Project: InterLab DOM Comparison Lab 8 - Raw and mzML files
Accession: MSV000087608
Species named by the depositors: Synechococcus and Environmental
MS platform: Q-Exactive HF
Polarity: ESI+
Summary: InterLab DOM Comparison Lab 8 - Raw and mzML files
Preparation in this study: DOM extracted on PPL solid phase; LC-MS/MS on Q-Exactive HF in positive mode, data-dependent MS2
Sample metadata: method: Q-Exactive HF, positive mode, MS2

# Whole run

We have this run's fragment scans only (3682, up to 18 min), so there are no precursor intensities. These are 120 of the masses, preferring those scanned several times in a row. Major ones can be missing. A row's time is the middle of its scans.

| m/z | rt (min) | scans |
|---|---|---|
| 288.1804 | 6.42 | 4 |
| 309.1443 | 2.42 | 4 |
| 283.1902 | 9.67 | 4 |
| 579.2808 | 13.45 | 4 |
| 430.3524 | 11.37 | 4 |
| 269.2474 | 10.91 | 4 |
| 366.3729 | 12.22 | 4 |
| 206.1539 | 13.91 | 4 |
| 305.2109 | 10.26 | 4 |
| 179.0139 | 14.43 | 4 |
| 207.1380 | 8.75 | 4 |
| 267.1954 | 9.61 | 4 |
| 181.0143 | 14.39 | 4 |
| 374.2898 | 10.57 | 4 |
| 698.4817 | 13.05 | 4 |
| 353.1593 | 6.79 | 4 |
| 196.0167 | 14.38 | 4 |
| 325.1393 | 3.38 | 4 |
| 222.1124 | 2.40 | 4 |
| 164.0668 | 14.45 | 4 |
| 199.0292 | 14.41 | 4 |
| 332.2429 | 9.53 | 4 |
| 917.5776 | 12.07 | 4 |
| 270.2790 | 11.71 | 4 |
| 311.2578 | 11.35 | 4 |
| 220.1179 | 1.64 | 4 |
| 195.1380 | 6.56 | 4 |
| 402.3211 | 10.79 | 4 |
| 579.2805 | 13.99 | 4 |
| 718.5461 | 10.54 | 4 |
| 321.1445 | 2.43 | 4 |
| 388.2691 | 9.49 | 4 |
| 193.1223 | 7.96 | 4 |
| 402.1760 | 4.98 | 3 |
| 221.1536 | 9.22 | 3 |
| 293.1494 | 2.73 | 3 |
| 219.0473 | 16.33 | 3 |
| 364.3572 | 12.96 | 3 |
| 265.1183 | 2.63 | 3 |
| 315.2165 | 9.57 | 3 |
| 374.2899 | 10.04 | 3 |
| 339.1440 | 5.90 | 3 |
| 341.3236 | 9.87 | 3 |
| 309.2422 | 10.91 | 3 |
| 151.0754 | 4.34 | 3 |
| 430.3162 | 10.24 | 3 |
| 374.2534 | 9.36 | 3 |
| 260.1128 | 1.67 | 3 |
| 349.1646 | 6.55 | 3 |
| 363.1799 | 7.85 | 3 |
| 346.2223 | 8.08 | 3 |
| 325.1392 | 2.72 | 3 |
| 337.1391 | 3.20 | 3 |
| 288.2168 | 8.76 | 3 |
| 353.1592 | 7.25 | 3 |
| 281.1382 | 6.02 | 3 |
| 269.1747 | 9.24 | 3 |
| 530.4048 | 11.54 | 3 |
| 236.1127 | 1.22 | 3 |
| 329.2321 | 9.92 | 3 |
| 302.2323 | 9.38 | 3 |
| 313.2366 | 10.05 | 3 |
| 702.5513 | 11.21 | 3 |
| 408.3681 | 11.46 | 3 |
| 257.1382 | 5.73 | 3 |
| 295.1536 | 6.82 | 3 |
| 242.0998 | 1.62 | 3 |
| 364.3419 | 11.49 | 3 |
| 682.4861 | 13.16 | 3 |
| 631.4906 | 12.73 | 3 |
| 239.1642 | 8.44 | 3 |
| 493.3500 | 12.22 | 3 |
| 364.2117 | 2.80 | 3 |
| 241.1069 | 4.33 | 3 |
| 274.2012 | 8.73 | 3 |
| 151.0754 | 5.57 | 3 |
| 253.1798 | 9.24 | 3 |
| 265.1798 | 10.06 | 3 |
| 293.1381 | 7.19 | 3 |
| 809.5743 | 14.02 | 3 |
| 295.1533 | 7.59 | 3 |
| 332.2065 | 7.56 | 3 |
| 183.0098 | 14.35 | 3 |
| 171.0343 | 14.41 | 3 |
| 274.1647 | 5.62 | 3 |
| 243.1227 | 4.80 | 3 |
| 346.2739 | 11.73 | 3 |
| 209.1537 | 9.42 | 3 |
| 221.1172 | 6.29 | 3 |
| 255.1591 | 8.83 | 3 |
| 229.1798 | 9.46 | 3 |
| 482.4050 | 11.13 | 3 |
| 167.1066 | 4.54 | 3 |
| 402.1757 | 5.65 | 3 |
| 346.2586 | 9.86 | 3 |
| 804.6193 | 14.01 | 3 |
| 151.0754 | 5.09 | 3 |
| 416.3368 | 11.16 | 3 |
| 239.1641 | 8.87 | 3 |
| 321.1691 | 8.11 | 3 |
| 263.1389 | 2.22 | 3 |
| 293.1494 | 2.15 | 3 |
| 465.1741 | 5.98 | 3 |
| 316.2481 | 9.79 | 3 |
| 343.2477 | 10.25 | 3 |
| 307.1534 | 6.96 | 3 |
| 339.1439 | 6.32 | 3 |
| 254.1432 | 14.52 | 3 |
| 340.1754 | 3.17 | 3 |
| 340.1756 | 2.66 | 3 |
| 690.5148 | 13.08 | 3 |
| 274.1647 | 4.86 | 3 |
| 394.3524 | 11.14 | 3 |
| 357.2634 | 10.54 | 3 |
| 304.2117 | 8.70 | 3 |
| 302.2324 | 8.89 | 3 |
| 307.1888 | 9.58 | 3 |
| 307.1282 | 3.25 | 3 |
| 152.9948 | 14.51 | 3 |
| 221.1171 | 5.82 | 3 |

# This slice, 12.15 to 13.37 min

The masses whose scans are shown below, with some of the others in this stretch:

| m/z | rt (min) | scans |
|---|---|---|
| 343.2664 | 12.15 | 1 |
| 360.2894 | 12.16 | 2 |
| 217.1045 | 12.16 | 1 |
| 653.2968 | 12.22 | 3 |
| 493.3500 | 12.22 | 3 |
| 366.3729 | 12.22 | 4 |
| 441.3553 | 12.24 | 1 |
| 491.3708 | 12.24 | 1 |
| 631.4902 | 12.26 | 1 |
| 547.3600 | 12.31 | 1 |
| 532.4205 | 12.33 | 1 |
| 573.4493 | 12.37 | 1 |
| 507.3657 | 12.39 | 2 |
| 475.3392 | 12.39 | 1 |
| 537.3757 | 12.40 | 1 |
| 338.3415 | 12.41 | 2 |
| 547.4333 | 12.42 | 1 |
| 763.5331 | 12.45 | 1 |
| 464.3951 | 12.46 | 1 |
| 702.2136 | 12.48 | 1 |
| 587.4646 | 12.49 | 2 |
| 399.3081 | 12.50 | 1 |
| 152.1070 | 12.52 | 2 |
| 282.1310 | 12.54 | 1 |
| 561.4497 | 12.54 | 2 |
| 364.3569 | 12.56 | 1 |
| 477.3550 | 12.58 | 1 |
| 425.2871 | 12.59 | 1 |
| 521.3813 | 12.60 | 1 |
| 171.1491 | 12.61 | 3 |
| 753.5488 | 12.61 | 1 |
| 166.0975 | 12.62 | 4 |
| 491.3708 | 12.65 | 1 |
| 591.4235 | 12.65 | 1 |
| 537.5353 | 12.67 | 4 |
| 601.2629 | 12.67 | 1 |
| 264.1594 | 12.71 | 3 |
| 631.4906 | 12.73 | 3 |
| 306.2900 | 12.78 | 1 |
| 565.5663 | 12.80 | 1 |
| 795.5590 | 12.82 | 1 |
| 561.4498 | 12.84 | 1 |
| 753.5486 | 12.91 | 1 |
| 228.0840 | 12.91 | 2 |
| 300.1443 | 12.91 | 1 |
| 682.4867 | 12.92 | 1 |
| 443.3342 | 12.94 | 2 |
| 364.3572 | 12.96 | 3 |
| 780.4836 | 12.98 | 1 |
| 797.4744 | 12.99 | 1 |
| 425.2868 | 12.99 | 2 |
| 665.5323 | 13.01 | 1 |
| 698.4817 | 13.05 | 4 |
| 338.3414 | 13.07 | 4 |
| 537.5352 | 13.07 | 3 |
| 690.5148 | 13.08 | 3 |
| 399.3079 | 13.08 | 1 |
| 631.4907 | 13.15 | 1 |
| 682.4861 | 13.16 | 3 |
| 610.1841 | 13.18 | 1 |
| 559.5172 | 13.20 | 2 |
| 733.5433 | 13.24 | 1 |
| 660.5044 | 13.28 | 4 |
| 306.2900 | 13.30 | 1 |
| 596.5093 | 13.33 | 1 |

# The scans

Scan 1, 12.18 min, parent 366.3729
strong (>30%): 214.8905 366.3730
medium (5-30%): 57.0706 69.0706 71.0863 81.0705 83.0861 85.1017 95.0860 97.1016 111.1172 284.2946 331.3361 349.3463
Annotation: The ion is C24H48NO+. (p = 0.98).
Fragment ions:
366.3730 precursor
349.3463 C24H45O+
331.3361 C24H43+
284.2946 C18H38NO+
111.1172 C8H15+
97.1016 C7H13+
95.0860 C7H11+
85.1017 C6H13+
83.0861 C6H11+
81.0705 C6H9+
71.0863 C5H11+
69.0706 C5H9+
57.0706 C4H9+

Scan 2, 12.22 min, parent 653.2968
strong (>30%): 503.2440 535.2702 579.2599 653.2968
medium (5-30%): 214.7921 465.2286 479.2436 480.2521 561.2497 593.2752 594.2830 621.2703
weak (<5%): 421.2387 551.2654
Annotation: Ion C37H41N4O7+, likely [M+H]+ of C37H40N4O7; structure open. (p = 0.96). Class: Tetrapyrroles and derivatives.
Ranked candidates for C37H40N4O7 [M+H]+:
0.30 C=Cc1c(C)c2cc3nc(c4c5nc(cc6[nH]c(cc1[nH]2)c(C)c6CC)C(C)=C5C(=O)OC4(OC)C(=O)OC)C(CCC(=O)OC)C3C
0.24 C=Cc1c2[nH]c(c1C)C=C1N=C(C(=C(O)C(=O)OC)C3=NC(=CC4=NC(=C2)C(C)=C4CC)C(C)=C3C(=O)OC)C(CCC(=O)OC)C1C
0.03 CCC1=C(C=O)c2cc3[nH]c(cc4nc(c5c6[nH]c(cc1n2)c(C)c6C(=O)C5(OC)C(=O)OC)C(CCC(=O)OC)C4C)c(C)c3CC (in silico)
0.43 something else
Fragment ions:
653.2968 precursor
621.2703 C36H37N4O6+
593.2752 C35H37N4O5+
579.2599 C34H35N4O5+
561.2497 C34H33N4O4+

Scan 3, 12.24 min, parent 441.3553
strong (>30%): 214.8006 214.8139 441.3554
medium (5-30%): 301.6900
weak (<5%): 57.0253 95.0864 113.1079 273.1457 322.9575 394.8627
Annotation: The ion is C24H50NaO5+. Another ion of the same compound would help confirm this.

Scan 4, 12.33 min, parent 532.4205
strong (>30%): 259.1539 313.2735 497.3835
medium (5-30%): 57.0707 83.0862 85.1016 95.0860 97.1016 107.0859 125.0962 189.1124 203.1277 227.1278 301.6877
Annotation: Ion C29H58NO7+, likely [M+NH4]+ of C29H54O7; structure open. (p = 0.98).
Ranked candidates for C29H54O7 [M+NH4]+:
0.05 CCCCCCCCCCCCCCCC(=O)OCC(CO)OC(=O)CCCCCCCC(=O)OC (in silico)
0.05 CCCCCCCCCCCCCCCC(=O)OC(CO)COC(=O)CCCCCCCC(=O)OC (in silico)
0.90 something else
Fragment ions:
497.3835 C29H53O6+
313.2735 C19H37O3+
259.1539 C13H23O5+
227.1278 C12H19O4+
203.1277 C10H19O4+
189.1124 C9H17O4+
125.0962 C8H13O+
107.0859 C8H11+
97.1016 C7H13+
95.0860 C7H11+
85.1016 C6H13+
83.0862 C6H11+
57.0707 C4H9+

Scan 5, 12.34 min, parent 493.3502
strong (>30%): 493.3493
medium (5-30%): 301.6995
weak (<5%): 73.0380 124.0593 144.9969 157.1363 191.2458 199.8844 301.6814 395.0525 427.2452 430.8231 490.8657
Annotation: Ion formula probably C27H50NaO6+. Another ion of the same compound would help confirm this.

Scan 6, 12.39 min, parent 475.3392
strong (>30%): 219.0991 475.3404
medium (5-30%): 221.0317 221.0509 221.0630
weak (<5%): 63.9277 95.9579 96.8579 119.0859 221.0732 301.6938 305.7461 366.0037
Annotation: Ion formula probably C27H48NaO5+. A better scan would help confirm this. (p = 0.79).
Fragment ions:
475.3404 precursor
219.0991 C11H16NaO3+
119.0859 C9H11+

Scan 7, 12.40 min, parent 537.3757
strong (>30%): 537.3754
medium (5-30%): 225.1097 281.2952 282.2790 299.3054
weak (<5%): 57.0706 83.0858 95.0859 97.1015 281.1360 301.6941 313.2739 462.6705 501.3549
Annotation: Appears at about the same time as scan 4, and the two masses fit one molecule, C29H54O7, as [M+NH4]+ there and [M+Na]+ here. So this ion is probably C29H54NaO7+.

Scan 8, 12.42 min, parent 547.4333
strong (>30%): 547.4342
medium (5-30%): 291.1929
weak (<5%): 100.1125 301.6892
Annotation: Ion formula probably C32H60NaO5+. (p = 0.64).
Fragment ions:
547.4342 precursor
291.1929 C16H28NaO3+

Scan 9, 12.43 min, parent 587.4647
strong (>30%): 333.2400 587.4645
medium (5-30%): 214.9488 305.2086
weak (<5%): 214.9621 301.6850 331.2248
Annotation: Ion formula probably C35H64NaO5+.
Fragment ions:
587.4645 precursor
333.2400 C19H34NaO3+
305.2086 C17H30NaO3+

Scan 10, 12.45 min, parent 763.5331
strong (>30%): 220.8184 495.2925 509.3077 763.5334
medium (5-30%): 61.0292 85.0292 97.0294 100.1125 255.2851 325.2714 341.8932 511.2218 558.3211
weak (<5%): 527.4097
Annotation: Low-mass fragments fit 100.1125 C6H14N+. Formula: undetermined. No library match.

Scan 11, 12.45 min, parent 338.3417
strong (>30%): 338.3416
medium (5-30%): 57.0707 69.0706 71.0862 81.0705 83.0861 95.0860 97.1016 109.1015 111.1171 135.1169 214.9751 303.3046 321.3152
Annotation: Ion C22H44NO+, likely [M+H]+ of C22H43NO; structure open. (p = 0.97).
Fragment ions:
338.3416 precursor
321.3152 C22H41O+
303.3046 C22H39+
135.1169 C10H15+
111.1171 C8H15+
109.1015 C8H13+
97.1016 C7H13+
95.0860 C7H11+
83.0861 C6H11+
81.0705 C6H9+
71.0862 C5H11+
69.0706 C5H9+
57.0707 C4H9+

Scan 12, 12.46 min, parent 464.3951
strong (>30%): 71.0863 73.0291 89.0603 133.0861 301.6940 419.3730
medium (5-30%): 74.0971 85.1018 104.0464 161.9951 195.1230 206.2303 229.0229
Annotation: Ion formula probably C25H54NO6+. (p = 0.65).
Fragment ions:
419.3730 C24H51O5+
195.1230 C8H19O5+
85.1018 C6H13+
73.0291 C3H5O2+
71.0863 C5H11+

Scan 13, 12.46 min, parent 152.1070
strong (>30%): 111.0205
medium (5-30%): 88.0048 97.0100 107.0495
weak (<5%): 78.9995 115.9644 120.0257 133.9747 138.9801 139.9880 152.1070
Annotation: Ion formula probably C9H14NO+. Some main peaks are unassigned, so the spectrum may be mixed.

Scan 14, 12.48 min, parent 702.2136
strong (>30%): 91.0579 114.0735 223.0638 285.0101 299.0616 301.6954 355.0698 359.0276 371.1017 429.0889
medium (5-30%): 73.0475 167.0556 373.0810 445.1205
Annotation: Likely siloxane background ion. (p = 0.95)

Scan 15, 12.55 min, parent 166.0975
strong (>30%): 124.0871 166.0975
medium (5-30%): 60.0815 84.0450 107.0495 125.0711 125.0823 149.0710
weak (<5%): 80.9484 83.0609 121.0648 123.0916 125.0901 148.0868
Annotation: Ion C8H12N3O+, likely [M+H]+ of C8H11N3O; structure open. (p = 0.86).
Ranked candidates for C8H11N3O [M+H]+:
0.09 N-(2,5-dimethylpyrimidin-4-yl)acetamide, CC(=O)Nc1nc(C)ncc1C (in silico)
0.04 CC(=O)Nc1cnc(C)nc1C (in silico)
0.04 CC(=O)Nc1nc(C)cnc1C (in silico)
0.83 something else
Fragment ions:
166.0975 precursor
149.0710 C8H9N2O+
148.0868 C8H10N3+
125.0711 C6H9N2O+
124.0871 C6H10N3+
107.0495 C7H7O+
84.0450 C4H6NO+

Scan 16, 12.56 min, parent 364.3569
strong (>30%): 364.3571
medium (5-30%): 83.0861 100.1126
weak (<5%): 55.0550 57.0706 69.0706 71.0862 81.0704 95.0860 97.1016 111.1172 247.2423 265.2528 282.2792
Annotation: Ion C24H46NO+, likely [M+H]+ of C24H45NO; structure open. (p = 0.71).
Fragment ions:
364.3571 precursor
282.2792 C18H36NO+
265.2528 C18H33O+
247.2423 C18H31+
111.1172 C8H15+
100.1126 C6H14N+
97.1016 C7H13+
95.0860 C7H11+
83.0861 C6H11+
81.0704 C6H9+
71.0862 C5H11+
69.0706 C5H9+
57.0706 C4H9+
55.0550 C4H7+

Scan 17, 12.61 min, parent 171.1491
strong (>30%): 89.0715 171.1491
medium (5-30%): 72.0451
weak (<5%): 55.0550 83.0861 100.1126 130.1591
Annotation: Ion C9H19N2O+, likely [M+H]+ of C9H18N2O; structure open. (p = 0.90).
Ranked candidates for C9H18N2O [M+H]+:
0.28 3-Cyclohexyl-1,1-dimethylurea, CN(C)C(=O)NC1CCCCC1
0.72 something else
Fragment ions:
171.1491 precursor
100.1126 C6H14N+
89.0715 C3H9N2O+
83.0861 C6H11+
72.0451 C3H6NO+

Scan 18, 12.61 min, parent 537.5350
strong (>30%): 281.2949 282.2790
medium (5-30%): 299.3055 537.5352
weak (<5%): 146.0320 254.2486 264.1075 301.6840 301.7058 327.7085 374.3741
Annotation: [M+H]+ of C34H68N2O2; probably N-[2-(hexadecanoylamino)ethyl]hexadecanamide, CCCCCCCCCCCCCCCC(=O)NCCNC(=O)CCCCCCCCCCCCCCC or a near isomer. (p = 0.72). Class: Fatty Acyls.
Fragment ions:
537.5352 precursor
299.3055 C18H39N2O+
282.2790 C18H36NO+
281.2949 C18H37N2+

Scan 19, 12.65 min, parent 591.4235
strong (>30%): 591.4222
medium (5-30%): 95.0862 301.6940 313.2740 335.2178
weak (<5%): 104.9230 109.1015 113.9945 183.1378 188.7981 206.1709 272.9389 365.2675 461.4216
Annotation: Low-mass fragments fit 109.1015 C8H13+, 95.0862 C7H11+. Formula: undetermined. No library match.

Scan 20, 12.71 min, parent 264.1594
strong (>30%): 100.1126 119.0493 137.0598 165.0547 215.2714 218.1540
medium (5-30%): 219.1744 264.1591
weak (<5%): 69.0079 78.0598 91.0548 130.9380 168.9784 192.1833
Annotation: Ion C15H22NO3+, likely [M+H]+ of C15H21NO3; structure open. (p = 0.96). Class: Carboxylic acids and derivatives.
Ranked candidates for C15H21NO3 [M+H]+:
0.21 2-(cyclohexylamino)-2-(4-hydroxyphenyl)propanoic acid, CC(NC1CCCCC1)(C(=O)O)c1ccc(O)cc1
0.79 something else
Fragment ions:
264.1591 precursor
218.1540 C14H20NO+
165.0547 C9H9O3+
137.0598 C8H9O2+
119.0493 C8H7O+
100.1126 C6H14N+
91.0548 C7H7+

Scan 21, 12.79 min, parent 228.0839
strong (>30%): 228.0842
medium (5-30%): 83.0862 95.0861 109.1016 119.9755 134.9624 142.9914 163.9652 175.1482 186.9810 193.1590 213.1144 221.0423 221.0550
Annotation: Formula: undetermined. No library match.

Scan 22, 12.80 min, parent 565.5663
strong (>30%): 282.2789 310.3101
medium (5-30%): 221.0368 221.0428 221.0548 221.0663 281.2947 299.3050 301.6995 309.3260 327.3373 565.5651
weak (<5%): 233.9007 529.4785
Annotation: [M+H]+ of C36H72N2O2; probably N-[2-(hexadecanoylamino)ethyl]octadecanamide, CCCCCCCCCCCCCCCCCC(=O)NCCNC(=O)CCCCCCCCCCCCCCC or a near isomer.

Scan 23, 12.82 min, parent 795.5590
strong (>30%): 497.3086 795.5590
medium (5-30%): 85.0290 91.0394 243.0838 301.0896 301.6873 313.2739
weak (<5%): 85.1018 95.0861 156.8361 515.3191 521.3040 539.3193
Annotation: Ion C43H80NaO11+, likely [M+Na]+ of C43H80O11; structure open. (p = 0.88).
Fragment ions:
795.5590 precursor
539.3193 C27H48NaO9+
515.3191 C25H48NaO9+
497.3086 C25H46NaO8+
313.2739 C19H37O3+
301.0896 C11H18NaO8+
243.0838 C9H16NaO6+
95.0861 C7H11+
91.0394 C3H7O3+
85.0290 C4H5O2+

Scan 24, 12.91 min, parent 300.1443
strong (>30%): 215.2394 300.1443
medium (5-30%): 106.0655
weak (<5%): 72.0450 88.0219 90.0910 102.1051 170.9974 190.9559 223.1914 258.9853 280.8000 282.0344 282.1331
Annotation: Ion formula probably C14H22NO6+. A better scan would help confirm this.

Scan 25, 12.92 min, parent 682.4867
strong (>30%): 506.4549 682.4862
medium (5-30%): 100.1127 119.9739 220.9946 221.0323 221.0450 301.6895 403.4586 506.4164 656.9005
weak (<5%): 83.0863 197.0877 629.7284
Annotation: Losses from the precursor: C6H8O6 to 506.4549. Low-mass fragments fit 100.1127 C6H14N+. Formula: undetermined. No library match.

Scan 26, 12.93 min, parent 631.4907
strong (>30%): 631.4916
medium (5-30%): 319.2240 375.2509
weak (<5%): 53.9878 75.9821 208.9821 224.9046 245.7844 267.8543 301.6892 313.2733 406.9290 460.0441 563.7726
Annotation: Ion formula probably C37H68NaO6+.
Fragment ions:
631.4916 precursor
375.2509 C21H36NaO4+
319.2240 C18H32NaO3+

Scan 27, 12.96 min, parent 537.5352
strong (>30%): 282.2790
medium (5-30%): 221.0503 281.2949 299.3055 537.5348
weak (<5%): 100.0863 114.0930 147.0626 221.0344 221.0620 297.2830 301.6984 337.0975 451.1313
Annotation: [M+H]+ of C34H68N2O2; probably N-[2-(hexadecanoylamino)ethyl]hexadecanamide, CCCCCCCCCCCCCCCC(=O)NCCNC(=O)CCCCCCCCCCCCCCC or a near isomer. (p = 0.72). Class: Fatty Acyls.
Fragment ions:
537.5348 precursor
299.3055 C18H39N2O+
282.2790 C18H36NO+
281.2949 C18H37N2+

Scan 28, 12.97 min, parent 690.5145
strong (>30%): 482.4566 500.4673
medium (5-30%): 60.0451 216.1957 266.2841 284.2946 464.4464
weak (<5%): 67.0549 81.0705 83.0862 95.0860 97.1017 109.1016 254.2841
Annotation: Probably HexCer 31:1;O4, C37H71NO10, as [M+H]+. (p = 0.80).
Fragment ions:
500.4673 C30H62NO4+
482.4566 C30H60NO3+
464.4464 C30H58NO2+
284.2946 C18H38NO+
266.2841 C18H36N+
216.1957 C12H26NO2+
95.0860 C7H11+
60.0451 C2H6NO+

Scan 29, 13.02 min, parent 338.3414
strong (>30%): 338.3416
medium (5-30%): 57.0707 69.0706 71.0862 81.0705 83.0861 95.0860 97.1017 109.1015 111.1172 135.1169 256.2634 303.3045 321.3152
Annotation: Ion C22H44NO+, likely [M+H]+ of C22H43NO; structure open. (p = 0.95). Class: Fatty Acyls.
Fragment ions:
338.3416 precursor
321.3152 C22H41O+
303.3045 C22H39+
256.2634 C16H34NO+
135.1169 C10H15+
111.1172 C8H15+
109.1015 C8H13+
97.1017 C7H13+
95.0860 C7H11+
83.0861 C6H11+
81.0705 C6H9+
71.0862 C5H11+
69.0706 C5H9+
57.0707 C4H9+

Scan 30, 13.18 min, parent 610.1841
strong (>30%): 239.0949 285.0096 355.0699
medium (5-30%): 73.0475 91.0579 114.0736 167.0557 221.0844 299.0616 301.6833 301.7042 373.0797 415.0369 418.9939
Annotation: Likely siloxane background ion. (p = 0.95)

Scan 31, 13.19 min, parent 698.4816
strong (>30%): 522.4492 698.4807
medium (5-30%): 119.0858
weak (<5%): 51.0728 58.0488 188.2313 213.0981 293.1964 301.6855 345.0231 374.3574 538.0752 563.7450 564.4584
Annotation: Ion C36H69NNaO10+, likely [M+Na]+ of C36H69NO10; structure open. Another ion of the same compound would help confirm this. (p = 0.90).
Fragment ions:
698.4807 precursor
522.4492 C30H61NNaO4+
119.0858 C9H11+

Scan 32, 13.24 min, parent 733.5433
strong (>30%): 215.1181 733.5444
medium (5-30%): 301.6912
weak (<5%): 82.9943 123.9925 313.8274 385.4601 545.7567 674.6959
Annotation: The ion is C38H78NaO11+. Another ion of the same compound would help confirm this. Some main peaks are unassigned, so the spectrum may be mixed.

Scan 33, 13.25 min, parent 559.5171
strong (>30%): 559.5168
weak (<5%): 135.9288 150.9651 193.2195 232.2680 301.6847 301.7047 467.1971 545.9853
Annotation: The ion is C34H68N2NaO2+. Another ion of the same compound would help confirm this.

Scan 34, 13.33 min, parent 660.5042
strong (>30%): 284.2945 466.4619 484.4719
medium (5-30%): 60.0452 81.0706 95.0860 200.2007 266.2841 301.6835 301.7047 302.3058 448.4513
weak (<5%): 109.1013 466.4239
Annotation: Ion C36H70NO9+, likely [M+H]+ of C36H69NO9; structure open. (p = 0.97). Class: Sphingolipids.
Ranked candidates for C36H69NO9 [M+H]+:
0.20 CCCCCCCCCCCCCCCC(O)C(COC1OC(C(=O)O)C(O)C(O)C1O)NC(=O)CCCCCCCCCCC (in silico)
0.80 something else
Fragment ions:
466.4619 C30H60NO2+
448.4513 C30H58NO+
302.3058 C18H40NO2+
284.2945 C18H38NO+
266.2841 C18H36N+
200.2007 C12H26NO+
95.0860 C7H11+
81.0706 C6H9+
60.0452 C2H6NO+

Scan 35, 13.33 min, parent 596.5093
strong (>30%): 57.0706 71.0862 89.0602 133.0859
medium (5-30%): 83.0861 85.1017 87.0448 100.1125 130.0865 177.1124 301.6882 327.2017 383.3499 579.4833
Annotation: Ion C32H70NO8+, likely [M+NH4]+ of C32H66O8; structure open. (p = 0.95). Class: Organooxygen compounds.
Ranked candidates for C32H66O8 [M+NH4]+:
0.51 CCCCCCCCCCCCCCCCCCOCCOCCOCCOCCOCCOCCOCCO
0.49 something else
Fragment ions:
579.4833 C32H67O8+
327.2017 C14H31O8+
87.0448 C4H7O2+
85.1017 C6H13+
83.0861 C6H11+
71.0862 C5H11+
57.0706 C4H9+

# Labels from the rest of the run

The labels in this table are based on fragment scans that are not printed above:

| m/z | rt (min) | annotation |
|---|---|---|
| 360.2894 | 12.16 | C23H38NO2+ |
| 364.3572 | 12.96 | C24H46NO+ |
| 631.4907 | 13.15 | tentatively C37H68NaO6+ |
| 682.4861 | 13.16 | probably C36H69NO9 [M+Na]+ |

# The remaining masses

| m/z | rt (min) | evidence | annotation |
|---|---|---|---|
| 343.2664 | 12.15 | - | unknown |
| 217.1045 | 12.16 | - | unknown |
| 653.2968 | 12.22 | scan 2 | probably C37H40N4O7 [M+H]+ |
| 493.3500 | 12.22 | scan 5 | tentatively C27H50NaO6+ |
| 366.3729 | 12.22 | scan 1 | C24H48NO+ |
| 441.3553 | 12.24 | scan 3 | probably C24H50NaO5+ |
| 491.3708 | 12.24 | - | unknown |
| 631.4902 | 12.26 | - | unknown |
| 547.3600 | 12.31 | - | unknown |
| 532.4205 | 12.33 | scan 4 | probably C29H54O7 [M+NH4]+ |
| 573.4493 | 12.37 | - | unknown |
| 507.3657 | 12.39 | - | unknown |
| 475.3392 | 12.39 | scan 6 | tentatively C27H48NaO5+ |
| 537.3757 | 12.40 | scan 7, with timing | probably [M+Na]+ of the molecule that gives 532.4205 (C29H54O7) |
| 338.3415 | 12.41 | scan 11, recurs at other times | probably C22H43NO [M+H]+ (perhaps background, or a peak's tail) |
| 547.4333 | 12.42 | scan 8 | tentatively C32H60NaO5+ |
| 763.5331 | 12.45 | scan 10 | unknown |
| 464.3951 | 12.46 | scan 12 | tentatively C25H54NO6+ |
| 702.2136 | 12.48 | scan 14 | probably a siloxane background ion |
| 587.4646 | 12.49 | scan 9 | tentatively C35H64NaO5+ |
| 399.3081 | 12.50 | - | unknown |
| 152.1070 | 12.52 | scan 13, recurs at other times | tentatively C9H14NO+ (the spectrum may be mixed) (perhaps background, or a peak's tail) |
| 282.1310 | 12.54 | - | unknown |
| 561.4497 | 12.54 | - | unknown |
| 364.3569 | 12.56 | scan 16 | probably C24H45NO [M+H]+ |
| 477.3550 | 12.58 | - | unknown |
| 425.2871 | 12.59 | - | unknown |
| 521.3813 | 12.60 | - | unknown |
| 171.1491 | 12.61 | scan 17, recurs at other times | probably C9H18N2O [M+H]+ (perhaps background, or a peak's tail) |
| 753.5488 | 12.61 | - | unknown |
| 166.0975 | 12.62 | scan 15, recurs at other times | probably C8H11N3O [M+H]+ (perhaps background, or a peak's tail) |
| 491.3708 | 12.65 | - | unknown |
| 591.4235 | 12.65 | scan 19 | unknown |
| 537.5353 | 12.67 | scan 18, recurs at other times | likely N-[2-(hexadecanoylamino)ethyl]hexadecanamide or an isomer, C34H68N2O2 [M+H]+, usually a lab contaminant (perhaps background, or a peak's tail) |
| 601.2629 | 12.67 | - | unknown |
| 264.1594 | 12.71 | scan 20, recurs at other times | probably C15H21NO3 [M+H]+ (perhaps background, or a peak's tail) |
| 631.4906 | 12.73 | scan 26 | tentatively C37H68NaO6+ |
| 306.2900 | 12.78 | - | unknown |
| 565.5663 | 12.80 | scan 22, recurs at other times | likely N-[2-(hexadecanoylamino)ethyl]octadecanamide or an isomer, C36H72N2O2 [M+H]+, usually a lab contaminant (perhaps background, or a peak's tail) |
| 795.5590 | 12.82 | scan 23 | probably C43H80O11 [M+Na]+ |
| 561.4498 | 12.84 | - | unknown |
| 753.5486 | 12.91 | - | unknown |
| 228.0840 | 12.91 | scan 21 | unknown |
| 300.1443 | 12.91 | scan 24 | tentatively C14H22NO6+ |
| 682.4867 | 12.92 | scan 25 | unknown |
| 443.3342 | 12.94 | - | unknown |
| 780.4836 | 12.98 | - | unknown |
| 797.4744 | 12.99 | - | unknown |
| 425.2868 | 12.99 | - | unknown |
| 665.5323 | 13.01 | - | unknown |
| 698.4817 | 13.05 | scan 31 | probably C36H69NO10 [M+Na]+ |
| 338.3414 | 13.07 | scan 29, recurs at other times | probably C22H43NO [M+H]+ (perhaps background, or a peak's tail) |
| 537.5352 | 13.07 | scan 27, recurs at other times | likely N-[2-(hexadecanoylamino)ethyl]hexadecanamide or an isomer, C34H68N2O2 [M+H]+, usually a lab contaminant (perhaps background, or a peak's tail) |
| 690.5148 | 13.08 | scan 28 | likely HexCer 31:1;O4, C37H71NO10 [M+H]+ |
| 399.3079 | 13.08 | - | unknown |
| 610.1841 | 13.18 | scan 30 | probably a siloxane background ion |
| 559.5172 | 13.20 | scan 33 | probably C34H68N2NaO2+ |
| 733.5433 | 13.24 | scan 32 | probably C38H78NaO11+ (the spectrum may be mixed) |
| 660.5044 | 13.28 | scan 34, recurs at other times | probably C36H69NO9 [M+H]+ (perhaps background, or a peak's tail) |
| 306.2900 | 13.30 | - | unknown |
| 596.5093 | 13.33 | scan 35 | probably C32H66O8 [M+NH4]+ |

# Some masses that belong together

- At 12.33 min, 2 masses probably come from one molecule, C29H54O7: 532.4205 [M+NH4]+ and 537.3757 [M+Na]+.